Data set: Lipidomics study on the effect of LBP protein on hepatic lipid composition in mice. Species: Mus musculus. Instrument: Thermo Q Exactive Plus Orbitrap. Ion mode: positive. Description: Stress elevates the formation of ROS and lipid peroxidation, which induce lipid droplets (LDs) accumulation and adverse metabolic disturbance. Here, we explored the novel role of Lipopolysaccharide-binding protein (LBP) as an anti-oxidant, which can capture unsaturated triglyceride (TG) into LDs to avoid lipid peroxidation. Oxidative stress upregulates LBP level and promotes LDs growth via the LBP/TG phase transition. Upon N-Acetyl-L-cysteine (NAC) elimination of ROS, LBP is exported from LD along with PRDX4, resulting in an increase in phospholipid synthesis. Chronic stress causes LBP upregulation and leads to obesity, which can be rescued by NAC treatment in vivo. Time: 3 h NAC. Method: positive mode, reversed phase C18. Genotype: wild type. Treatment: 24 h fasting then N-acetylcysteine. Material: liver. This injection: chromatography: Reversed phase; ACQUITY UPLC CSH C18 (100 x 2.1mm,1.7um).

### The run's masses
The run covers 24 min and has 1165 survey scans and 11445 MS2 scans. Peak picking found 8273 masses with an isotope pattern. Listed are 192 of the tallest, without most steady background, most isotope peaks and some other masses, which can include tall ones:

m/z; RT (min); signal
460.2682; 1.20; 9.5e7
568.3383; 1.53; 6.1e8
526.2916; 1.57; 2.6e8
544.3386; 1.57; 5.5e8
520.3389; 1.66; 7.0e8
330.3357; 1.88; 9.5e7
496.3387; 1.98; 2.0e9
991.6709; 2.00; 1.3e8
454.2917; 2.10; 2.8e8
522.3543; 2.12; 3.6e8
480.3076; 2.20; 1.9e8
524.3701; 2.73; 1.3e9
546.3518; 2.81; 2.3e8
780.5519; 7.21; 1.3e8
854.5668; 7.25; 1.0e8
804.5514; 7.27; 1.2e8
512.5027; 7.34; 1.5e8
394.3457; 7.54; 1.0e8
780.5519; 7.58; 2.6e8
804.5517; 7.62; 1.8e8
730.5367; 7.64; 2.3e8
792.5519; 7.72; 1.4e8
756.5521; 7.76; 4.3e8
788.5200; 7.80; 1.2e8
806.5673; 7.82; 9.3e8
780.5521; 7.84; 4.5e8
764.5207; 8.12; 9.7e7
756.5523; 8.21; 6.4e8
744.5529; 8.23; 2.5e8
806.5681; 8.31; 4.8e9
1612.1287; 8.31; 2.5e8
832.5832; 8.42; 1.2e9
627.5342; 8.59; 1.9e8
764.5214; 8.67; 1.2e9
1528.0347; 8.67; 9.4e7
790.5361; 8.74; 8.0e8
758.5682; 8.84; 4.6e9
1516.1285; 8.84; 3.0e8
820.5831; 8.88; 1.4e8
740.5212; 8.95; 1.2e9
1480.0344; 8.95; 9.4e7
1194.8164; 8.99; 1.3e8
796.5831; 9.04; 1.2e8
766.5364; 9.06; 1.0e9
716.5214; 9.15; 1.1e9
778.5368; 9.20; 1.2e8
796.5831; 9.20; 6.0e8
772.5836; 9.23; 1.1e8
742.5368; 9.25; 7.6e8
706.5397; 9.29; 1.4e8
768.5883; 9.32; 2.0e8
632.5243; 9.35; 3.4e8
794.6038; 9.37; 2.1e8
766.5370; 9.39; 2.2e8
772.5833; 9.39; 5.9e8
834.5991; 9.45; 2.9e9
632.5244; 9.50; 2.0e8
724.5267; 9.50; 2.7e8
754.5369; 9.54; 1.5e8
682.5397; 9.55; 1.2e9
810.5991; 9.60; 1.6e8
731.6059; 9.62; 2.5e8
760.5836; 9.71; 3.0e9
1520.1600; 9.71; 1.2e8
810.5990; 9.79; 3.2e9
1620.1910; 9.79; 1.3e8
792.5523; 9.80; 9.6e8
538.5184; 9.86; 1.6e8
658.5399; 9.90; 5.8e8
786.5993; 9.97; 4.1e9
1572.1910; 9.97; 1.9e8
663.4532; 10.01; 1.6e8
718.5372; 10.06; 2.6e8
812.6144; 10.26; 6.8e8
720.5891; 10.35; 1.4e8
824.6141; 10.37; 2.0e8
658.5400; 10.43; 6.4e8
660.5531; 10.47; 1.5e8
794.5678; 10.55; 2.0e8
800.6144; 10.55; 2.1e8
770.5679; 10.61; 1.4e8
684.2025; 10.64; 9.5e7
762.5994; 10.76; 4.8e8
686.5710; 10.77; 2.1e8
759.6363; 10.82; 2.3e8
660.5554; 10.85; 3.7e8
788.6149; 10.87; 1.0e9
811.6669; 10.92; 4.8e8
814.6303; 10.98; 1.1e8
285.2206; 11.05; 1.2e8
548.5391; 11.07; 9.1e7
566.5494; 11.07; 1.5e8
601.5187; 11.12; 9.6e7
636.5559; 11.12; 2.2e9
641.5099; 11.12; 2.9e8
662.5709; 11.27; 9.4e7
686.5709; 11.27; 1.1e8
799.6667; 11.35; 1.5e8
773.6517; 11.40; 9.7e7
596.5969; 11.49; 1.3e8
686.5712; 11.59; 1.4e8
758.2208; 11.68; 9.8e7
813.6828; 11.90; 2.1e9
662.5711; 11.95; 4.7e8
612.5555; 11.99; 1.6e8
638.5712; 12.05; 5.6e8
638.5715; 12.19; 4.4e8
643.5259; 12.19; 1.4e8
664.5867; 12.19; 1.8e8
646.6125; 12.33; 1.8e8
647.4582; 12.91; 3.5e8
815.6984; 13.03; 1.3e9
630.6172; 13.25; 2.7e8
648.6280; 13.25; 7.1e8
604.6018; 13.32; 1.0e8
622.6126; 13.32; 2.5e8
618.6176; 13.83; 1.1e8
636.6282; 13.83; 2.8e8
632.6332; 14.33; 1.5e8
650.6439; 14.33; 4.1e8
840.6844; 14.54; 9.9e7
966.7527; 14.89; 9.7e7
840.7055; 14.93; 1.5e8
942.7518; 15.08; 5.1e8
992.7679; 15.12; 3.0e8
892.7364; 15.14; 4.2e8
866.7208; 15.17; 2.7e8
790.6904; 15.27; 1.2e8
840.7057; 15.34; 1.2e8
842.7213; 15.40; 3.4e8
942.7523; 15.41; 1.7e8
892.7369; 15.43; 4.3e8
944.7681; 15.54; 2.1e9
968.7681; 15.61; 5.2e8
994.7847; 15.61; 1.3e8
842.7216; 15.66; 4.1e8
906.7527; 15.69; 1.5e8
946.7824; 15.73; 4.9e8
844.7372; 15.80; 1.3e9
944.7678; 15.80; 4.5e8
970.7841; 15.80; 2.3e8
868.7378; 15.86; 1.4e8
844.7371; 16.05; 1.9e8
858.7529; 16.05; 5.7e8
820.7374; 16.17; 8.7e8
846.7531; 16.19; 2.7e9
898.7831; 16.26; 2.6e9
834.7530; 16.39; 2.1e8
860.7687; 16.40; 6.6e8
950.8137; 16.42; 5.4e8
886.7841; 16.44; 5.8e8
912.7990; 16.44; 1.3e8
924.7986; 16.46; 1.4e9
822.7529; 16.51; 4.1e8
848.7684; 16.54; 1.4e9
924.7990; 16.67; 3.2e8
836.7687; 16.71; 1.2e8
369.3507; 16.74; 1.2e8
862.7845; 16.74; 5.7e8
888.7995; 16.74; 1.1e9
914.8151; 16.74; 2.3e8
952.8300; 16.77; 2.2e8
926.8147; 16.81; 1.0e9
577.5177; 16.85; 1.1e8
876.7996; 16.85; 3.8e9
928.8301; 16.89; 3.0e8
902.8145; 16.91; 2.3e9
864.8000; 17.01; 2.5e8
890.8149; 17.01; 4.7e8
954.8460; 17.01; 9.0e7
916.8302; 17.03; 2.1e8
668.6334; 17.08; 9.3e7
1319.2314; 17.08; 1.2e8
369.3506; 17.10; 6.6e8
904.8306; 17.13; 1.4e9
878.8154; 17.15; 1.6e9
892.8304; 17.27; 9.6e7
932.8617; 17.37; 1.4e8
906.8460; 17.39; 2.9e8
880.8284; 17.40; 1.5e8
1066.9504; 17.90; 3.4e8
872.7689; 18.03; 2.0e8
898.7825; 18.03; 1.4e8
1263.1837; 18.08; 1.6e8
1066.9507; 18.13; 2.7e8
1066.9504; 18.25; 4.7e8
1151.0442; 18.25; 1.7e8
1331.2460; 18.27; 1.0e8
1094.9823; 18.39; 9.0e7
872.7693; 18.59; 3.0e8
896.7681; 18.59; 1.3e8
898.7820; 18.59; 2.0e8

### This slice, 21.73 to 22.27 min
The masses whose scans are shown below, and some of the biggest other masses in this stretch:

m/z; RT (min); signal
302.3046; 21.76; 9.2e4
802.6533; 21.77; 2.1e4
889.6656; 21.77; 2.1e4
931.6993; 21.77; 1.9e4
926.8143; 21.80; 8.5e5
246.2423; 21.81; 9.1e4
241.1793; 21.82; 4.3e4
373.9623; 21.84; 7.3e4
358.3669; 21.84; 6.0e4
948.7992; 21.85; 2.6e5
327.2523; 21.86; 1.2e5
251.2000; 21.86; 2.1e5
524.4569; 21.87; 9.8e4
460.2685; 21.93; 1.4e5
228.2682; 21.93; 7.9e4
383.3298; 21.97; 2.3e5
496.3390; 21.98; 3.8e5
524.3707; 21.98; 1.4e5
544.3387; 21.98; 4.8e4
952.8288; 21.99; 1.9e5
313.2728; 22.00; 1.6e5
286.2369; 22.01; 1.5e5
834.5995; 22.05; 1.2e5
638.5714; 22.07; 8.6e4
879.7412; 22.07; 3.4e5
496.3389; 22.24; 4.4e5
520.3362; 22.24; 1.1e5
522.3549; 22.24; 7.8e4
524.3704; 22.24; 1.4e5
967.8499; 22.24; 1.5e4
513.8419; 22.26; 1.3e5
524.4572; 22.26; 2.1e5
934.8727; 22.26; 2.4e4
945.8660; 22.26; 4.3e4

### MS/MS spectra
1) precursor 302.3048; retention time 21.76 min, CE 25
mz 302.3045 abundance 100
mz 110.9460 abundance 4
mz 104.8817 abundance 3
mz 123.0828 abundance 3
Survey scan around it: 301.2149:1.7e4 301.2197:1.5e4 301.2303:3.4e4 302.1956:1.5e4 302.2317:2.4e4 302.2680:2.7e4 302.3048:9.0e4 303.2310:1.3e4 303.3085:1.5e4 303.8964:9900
The ion is C18H40NO2+.

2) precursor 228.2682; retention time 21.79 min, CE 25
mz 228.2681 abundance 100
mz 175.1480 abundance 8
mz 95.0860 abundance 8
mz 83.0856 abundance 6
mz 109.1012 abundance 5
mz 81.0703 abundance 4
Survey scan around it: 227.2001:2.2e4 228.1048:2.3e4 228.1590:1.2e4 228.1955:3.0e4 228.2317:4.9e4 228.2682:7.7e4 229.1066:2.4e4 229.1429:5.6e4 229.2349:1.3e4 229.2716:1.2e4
Best ion formula, uncertain: C15H34N+. The spectrum may be mixed.

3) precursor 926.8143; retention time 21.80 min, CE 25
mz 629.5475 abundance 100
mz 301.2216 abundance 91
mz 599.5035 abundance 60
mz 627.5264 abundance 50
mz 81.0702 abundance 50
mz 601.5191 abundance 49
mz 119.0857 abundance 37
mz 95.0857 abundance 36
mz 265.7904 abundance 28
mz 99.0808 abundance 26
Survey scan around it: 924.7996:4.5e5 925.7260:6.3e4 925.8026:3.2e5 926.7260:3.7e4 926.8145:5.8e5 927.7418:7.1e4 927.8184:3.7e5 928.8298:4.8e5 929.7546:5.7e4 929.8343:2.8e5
The ion is C59H108NO6+. (p = 0.97). Class: Glycerolipids.
Annotated peaks:
627.5264 C40H69NO4+•
601.5191 C39H69O4+
599.5035 C39H67O4+
119.0857 C9H11+
99.0808 C6H11O+
95.0857 C7H11+
81.0702 C6H9+

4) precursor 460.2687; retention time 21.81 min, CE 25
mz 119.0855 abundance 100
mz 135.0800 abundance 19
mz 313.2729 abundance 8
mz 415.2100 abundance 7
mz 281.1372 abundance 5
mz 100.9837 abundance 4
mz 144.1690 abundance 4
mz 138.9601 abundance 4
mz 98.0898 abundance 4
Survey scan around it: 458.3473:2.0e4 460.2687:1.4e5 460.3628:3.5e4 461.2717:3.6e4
Best ion formula, uncertain: C26H38NO6+. This scan alone may not settle the call. (p = 0.85).
Annotated peaks:
135.0800 C9H11O+
119.0855 C9H11+

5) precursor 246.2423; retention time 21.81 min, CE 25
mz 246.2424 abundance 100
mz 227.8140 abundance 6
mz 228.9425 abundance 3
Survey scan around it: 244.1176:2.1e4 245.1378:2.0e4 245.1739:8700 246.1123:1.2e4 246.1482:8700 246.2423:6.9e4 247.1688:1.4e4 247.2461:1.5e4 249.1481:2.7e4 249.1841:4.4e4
The ion is C14H32NO2+. This scan alone may not settle the call.

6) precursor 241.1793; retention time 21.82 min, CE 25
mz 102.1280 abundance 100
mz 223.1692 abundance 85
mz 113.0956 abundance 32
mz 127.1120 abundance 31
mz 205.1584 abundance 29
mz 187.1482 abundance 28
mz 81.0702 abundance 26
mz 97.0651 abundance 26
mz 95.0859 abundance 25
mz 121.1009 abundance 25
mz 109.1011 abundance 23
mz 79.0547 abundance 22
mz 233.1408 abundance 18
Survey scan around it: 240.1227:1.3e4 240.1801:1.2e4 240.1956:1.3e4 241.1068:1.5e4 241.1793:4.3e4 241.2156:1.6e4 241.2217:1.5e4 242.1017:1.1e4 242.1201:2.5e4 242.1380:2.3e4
The ion is C14H25O3+. (p = 0.99) The spectrum may be mixed.
Annotated peaks:
223.1692 C14H23O2+ (H2O lost)
205.1584 C14H21O+ (2 H2O lost)
187.1482 C14H19+ (3 H2O lost)
127.1120 C8H15O+
121.1009 C9H13+
113.0956 C7H13O+
109.1011 C8H13+
97.0651 C6H9O+
95.0859 C7H11+
81.0702 C6H9+
79.0547 C6H7+

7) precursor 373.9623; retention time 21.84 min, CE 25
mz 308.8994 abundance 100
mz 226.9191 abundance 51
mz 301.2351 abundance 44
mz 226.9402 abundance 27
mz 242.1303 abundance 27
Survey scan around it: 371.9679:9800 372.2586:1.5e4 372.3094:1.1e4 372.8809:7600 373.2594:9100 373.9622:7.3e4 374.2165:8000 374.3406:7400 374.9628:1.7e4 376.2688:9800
Reads as inorganic or metal-containing ion. (p = 0.65)

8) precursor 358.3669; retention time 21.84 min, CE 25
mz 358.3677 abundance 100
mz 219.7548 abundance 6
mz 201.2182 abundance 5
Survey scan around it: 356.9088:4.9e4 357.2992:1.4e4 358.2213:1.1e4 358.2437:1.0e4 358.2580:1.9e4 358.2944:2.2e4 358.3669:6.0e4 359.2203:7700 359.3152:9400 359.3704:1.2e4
Best ion formula, uncertain: C22H48NO2+. This scan alone may not settle the call. The spectrum may be mixed.

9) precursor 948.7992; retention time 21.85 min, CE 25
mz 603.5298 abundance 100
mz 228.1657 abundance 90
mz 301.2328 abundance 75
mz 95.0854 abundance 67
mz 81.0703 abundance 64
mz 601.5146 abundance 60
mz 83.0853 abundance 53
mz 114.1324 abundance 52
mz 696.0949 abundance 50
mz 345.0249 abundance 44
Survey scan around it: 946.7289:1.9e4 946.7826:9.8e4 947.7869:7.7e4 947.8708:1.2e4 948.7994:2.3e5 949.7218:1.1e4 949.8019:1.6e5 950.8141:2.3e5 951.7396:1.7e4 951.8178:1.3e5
Best ion formula, uncertain: C59H107NNaO6+. Another ion of the same compound would help confirm this.

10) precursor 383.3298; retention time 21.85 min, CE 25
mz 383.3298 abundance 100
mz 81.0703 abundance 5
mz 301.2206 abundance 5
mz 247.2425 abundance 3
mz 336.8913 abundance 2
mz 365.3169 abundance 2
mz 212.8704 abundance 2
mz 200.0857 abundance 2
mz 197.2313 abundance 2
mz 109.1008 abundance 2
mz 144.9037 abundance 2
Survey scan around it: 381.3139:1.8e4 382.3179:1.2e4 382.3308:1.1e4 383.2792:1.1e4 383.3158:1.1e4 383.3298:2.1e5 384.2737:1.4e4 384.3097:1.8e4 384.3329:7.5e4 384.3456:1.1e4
Best ion formula, uncertain: C27H43O+. This scan alone may not settle the call.

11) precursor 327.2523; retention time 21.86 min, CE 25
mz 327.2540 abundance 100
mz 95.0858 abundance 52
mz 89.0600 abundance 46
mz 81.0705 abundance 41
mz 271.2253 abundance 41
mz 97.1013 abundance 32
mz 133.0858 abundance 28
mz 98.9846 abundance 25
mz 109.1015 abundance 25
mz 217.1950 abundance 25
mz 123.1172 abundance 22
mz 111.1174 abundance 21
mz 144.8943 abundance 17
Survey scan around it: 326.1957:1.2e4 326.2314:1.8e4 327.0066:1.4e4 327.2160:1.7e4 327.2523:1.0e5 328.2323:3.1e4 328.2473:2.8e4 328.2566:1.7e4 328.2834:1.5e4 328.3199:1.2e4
Best ion formula, uncertain: C19H35O4+. (p = 0.81).
Annotated peaks:
327.2540 precursor
217.1950 C16H25+
123.1172 C9H15+
111.1174 C8H15+
109.1015 C8H13+
97.1013 C7H13+
95.0858 C7H11+
81.0705 C6H9+

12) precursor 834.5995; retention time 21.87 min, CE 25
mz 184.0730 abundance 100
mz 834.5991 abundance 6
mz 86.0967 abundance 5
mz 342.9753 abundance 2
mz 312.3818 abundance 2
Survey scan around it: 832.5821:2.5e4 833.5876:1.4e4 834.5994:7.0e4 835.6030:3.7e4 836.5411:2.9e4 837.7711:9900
Ion C48H85NO8P+, likely [M+H]+ of C48H84NO8P; structure open. (p = 0.87). Class: Glycerophospholipids.
Annotated peaks:
834.5991 precursor
184.0730 C5H15NO4P+
86.0967 C5H12N+

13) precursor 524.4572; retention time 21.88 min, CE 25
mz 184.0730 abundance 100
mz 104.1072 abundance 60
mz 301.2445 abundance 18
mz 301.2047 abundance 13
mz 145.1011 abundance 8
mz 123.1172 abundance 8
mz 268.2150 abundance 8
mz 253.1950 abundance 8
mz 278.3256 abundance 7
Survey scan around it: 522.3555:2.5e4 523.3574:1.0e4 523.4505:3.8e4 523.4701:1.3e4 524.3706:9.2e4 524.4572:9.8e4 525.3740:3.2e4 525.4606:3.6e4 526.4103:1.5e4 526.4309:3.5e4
Small ions: 145.1011 C11H13+, 123.1172 C9H15+, 104.1072 C5H14NO+. Commonly read as 104.1072 (choline), though other structures fit.

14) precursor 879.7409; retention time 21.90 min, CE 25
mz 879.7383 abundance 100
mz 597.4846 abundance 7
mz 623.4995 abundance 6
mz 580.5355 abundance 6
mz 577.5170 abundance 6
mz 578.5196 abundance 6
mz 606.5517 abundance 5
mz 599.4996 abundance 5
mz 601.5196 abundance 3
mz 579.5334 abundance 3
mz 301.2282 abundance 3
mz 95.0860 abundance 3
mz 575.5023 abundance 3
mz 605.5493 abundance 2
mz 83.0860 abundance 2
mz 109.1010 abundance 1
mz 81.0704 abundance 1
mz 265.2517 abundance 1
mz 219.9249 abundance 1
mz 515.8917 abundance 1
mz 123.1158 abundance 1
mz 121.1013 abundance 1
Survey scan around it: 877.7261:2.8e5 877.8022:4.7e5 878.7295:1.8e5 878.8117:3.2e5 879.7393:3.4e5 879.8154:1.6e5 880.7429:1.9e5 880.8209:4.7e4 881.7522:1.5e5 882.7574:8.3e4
Ion C55H100NaO6+, likely [M+Na]+ of C55H100O6; structure open. (p = 0.90). Class: Glycerolipids. This scan alone may not settle the call.
Annotated peaks:
879.7383 precursor
623.4995 C39H68NaO4+
599.4996 C37H68NaO4+
597.4846 C37H66NaO4+
577.5170 C35H70NaO4+
265.2517 C16H34NaO+
121.1013 C9H13+
109.1010 C8H13+
95.0860 C7H11+
83.0860 C6H11+
81.0704 C6H9+

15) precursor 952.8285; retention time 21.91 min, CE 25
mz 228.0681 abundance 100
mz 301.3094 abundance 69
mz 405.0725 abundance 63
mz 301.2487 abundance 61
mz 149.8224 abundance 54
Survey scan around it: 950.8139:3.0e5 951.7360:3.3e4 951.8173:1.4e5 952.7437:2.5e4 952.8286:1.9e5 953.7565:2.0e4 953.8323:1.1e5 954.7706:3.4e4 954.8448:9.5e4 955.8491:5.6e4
Best ion formula, uncertain: C61H110NO6+. This scan alone may not settle the call.

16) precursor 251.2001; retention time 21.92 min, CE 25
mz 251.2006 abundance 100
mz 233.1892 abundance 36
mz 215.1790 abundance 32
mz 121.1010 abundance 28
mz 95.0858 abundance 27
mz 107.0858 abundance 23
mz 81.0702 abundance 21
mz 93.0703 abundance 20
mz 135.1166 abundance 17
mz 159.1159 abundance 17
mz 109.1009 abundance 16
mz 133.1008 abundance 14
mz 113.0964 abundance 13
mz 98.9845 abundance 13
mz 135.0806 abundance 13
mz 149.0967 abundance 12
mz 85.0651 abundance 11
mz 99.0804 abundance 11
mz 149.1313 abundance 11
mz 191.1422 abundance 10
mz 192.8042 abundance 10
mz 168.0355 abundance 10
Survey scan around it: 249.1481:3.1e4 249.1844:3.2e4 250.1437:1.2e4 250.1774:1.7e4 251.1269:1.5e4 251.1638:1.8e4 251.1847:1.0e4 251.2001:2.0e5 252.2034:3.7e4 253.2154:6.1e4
The ion is C16H27O2+. (p = 1.00).
Annotated peaks:
251.2006 precursor
215.1790 C16H23+ (2 H2O lost)
149.0967 C10H13O+
135.1166 C10H15+
135.0806 C9H11O+
133.1008 C10H13+
121.1010 C9H13+
113.0964 C7H13O+
109.1009 C8H13+
107.0858 C8H11+
99.0804 C6H11O+
95.0858 C7H11+
93.0703 C7H9+
85.0651 C5H9O+
81.0702 C6H9+

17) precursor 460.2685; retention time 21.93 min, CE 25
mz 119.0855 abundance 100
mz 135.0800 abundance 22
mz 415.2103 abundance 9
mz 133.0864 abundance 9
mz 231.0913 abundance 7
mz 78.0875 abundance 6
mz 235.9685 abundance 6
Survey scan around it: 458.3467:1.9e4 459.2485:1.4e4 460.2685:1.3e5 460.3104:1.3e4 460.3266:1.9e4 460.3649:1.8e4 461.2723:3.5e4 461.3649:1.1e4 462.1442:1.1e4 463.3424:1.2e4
Best ion formula, uncertain: C26H38NO6+. This scan alone may not settle the call. (p = 0.85).
Annotated peaks:
135.0800 C9H11O+
119.0855 C9H11+

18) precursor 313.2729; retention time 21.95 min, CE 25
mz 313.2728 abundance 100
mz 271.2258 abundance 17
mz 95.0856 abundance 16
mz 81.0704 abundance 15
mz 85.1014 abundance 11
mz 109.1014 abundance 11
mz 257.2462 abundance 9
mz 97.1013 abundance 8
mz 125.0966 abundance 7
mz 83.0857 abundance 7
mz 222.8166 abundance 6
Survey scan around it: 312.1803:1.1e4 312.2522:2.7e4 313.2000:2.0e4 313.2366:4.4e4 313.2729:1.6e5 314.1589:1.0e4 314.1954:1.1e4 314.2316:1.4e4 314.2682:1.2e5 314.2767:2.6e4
The ion is C19H37O3+. (p = 1.00). Class: Glycerolipids.
Annotated peaks:
313.2728 precursor
125.0966 C8H13O+
109.1014 C8H13+
97.1013 C7H13+
95.0856 C7H11+
85.1014 C6H13+
83.0857 C6H11+
81.0704 C6H9+

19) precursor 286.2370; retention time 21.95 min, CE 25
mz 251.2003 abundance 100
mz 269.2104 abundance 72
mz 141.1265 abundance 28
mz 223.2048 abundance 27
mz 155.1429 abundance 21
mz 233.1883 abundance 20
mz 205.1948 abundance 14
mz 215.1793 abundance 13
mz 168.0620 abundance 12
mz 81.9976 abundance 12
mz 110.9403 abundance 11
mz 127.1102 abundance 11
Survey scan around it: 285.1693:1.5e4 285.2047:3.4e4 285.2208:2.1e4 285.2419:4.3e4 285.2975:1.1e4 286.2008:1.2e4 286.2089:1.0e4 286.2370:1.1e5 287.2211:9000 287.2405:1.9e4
Ion C16H32NO3+, likely [M+NH4]+ of C16H28O3; structure open. (p = 0.84).
Annotated peaks:
269.2104 C16H29O3+ (NH3 lost)
251.2003 C16H27O2+ (H2O + NH3 lost)
215.1793 C16H23+
205.1948 C15H25+
155.1429 C10H19O+

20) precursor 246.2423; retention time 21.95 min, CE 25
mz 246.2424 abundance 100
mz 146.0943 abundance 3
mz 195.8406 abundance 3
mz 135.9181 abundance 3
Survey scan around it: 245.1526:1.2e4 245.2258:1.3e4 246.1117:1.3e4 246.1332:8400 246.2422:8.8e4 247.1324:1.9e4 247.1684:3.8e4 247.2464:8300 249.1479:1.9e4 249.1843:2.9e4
Best ion formula, uncertain: C14H32NO2+.

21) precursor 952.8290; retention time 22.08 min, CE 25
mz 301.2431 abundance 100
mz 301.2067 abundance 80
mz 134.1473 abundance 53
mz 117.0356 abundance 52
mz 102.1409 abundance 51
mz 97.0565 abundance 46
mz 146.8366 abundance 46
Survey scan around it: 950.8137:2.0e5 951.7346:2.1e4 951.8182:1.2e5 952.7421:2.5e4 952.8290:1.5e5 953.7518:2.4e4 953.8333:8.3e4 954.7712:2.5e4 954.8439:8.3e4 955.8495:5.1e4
Best ion formula, uncertain: C61H110NO6+. This scan alone may not settle the call. Much of the strong signal is not assigned to this ion.

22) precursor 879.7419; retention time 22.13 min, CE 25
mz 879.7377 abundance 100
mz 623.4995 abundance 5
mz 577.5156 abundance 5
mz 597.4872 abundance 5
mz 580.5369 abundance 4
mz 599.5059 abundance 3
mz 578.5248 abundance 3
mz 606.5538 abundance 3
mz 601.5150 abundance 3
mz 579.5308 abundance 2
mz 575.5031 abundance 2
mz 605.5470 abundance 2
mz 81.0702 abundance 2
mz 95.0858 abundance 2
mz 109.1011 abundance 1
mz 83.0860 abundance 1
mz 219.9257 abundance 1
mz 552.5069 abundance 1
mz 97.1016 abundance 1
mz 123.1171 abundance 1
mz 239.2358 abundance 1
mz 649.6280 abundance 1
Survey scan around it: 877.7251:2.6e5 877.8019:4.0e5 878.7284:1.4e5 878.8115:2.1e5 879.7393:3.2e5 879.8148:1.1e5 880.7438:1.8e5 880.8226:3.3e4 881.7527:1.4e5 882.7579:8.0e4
Small ions: 123.1171 C9H15+, 109.1011 C8H13+, 97.1016 C7H13+, 95.0858 C7H11+, 83.0860 C6H11+, 81.0702 C6H9+.

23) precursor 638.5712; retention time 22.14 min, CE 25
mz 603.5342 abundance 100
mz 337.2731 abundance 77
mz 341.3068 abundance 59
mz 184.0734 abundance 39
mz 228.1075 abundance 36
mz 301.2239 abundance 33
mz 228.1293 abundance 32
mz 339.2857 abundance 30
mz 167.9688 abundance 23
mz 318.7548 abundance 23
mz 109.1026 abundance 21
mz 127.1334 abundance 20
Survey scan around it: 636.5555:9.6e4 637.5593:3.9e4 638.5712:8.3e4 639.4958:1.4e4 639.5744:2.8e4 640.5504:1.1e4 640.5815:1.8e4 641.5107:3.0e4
Level 3: DG 18:0_18:2 | C39H72O5 | [M+NH4]+.
Annotated peaks:
603.5342 C39H71O4+ (H2O + NH3 lost)
341.3068 C21H41O3+
337.2731 C21H37O3+

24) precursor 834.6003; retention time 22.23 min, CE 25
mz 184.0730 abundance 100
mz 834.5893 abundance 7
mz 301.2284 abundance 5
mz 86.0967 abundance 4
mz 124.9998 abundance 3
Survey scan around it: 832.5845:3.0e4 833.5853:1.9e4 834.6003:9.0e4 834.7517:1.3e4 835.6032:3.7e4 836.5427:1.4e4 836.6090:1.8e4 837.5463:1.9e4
PC 40:6, C48H84NO8P, [M+H]+; phosphatidylcholine by its class-specific fragments. Sum composition; the individual chains are not resolved.
Annotated peaks:
184.0730 C5H15NO4P+

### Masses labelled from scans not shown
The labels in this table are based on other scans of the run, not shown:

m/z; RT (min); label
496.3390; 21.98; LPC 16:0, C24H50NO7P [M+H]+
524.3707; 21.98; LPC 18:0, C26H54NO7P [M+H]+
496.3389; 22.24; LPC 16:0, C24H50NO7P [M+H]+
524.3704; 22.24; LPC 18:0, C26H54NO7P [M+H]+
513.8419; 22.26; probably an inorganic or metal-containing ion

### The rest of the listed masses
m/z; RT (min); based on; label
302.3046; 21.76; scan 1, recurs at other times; probably C18H40NO2+ (perhaps background, or a peak's tail)
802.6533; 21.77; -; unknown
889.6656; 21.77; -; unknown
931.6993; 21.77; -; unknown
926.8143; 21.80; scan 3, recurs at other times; C59H108NO6+ (perhaps background, or a peak's tail)
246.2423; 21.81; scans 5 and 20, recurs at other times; probably C14H32NO2+ (perhaps background, or a peak's tail)
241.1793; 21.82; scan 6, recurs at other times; C14H25O3+ (the spectrum may be mixed) (perhaps background, or a peak's tail)
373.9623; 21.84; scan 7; probably an inorganic or metal-containing ion
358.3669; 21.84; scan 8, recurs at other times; tentatively C22H48NO2+ (the spectrum may be mixed) (perhaps background, or a peak's tail)
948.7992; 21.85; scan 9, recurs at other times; tentatively C59H107NNaO6+ (perhaps background, or a peak's tail)
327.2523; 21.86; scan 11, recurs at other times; tentatively C19H35O4+ (perhaps background, or a peak's tail)
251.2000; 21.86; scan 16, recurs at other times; C16H27O2+ (perhaps background, or a peak's tail)
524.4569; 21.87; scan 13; unknown
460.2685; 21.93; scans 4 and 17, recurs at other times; tentatively C26H38NO6+ (perhaps background, or a peak's tail)
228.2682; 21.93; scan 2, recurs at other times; tentatively C15H34N+ (the spectrum may be mixed) (perhaps background, or a peak's tail)
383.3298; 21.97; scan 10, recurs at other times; tentatively C27H43O+ (perhaps background, or a peak's tail)
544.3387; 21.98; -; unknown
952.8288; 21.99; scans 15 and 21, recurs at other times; tentatively C61H110NO6+ (perhaps background, or a peak's tail)
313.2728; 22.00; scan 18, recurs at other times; C19H37O3+ (perhaps background, or a peak's tail)
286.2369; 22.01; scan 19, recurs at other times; probably C16H28O3 [M+NH4]+ (perhaps background, or a peak's tail)
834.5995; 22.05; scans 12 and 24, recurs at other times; PC 40:6, C48H84NO8P [M+H]+ (perhaps background, or a peak's tail)
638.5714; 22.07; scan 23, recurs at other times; DG 18:0_18:2, C39H72O5 [M+NH4]+ (perhaps background, or a peak's tail)
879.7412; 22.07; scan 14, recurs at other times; probably C55H100O6 [M+Na]+ (perhaps background, or a peak's tail)
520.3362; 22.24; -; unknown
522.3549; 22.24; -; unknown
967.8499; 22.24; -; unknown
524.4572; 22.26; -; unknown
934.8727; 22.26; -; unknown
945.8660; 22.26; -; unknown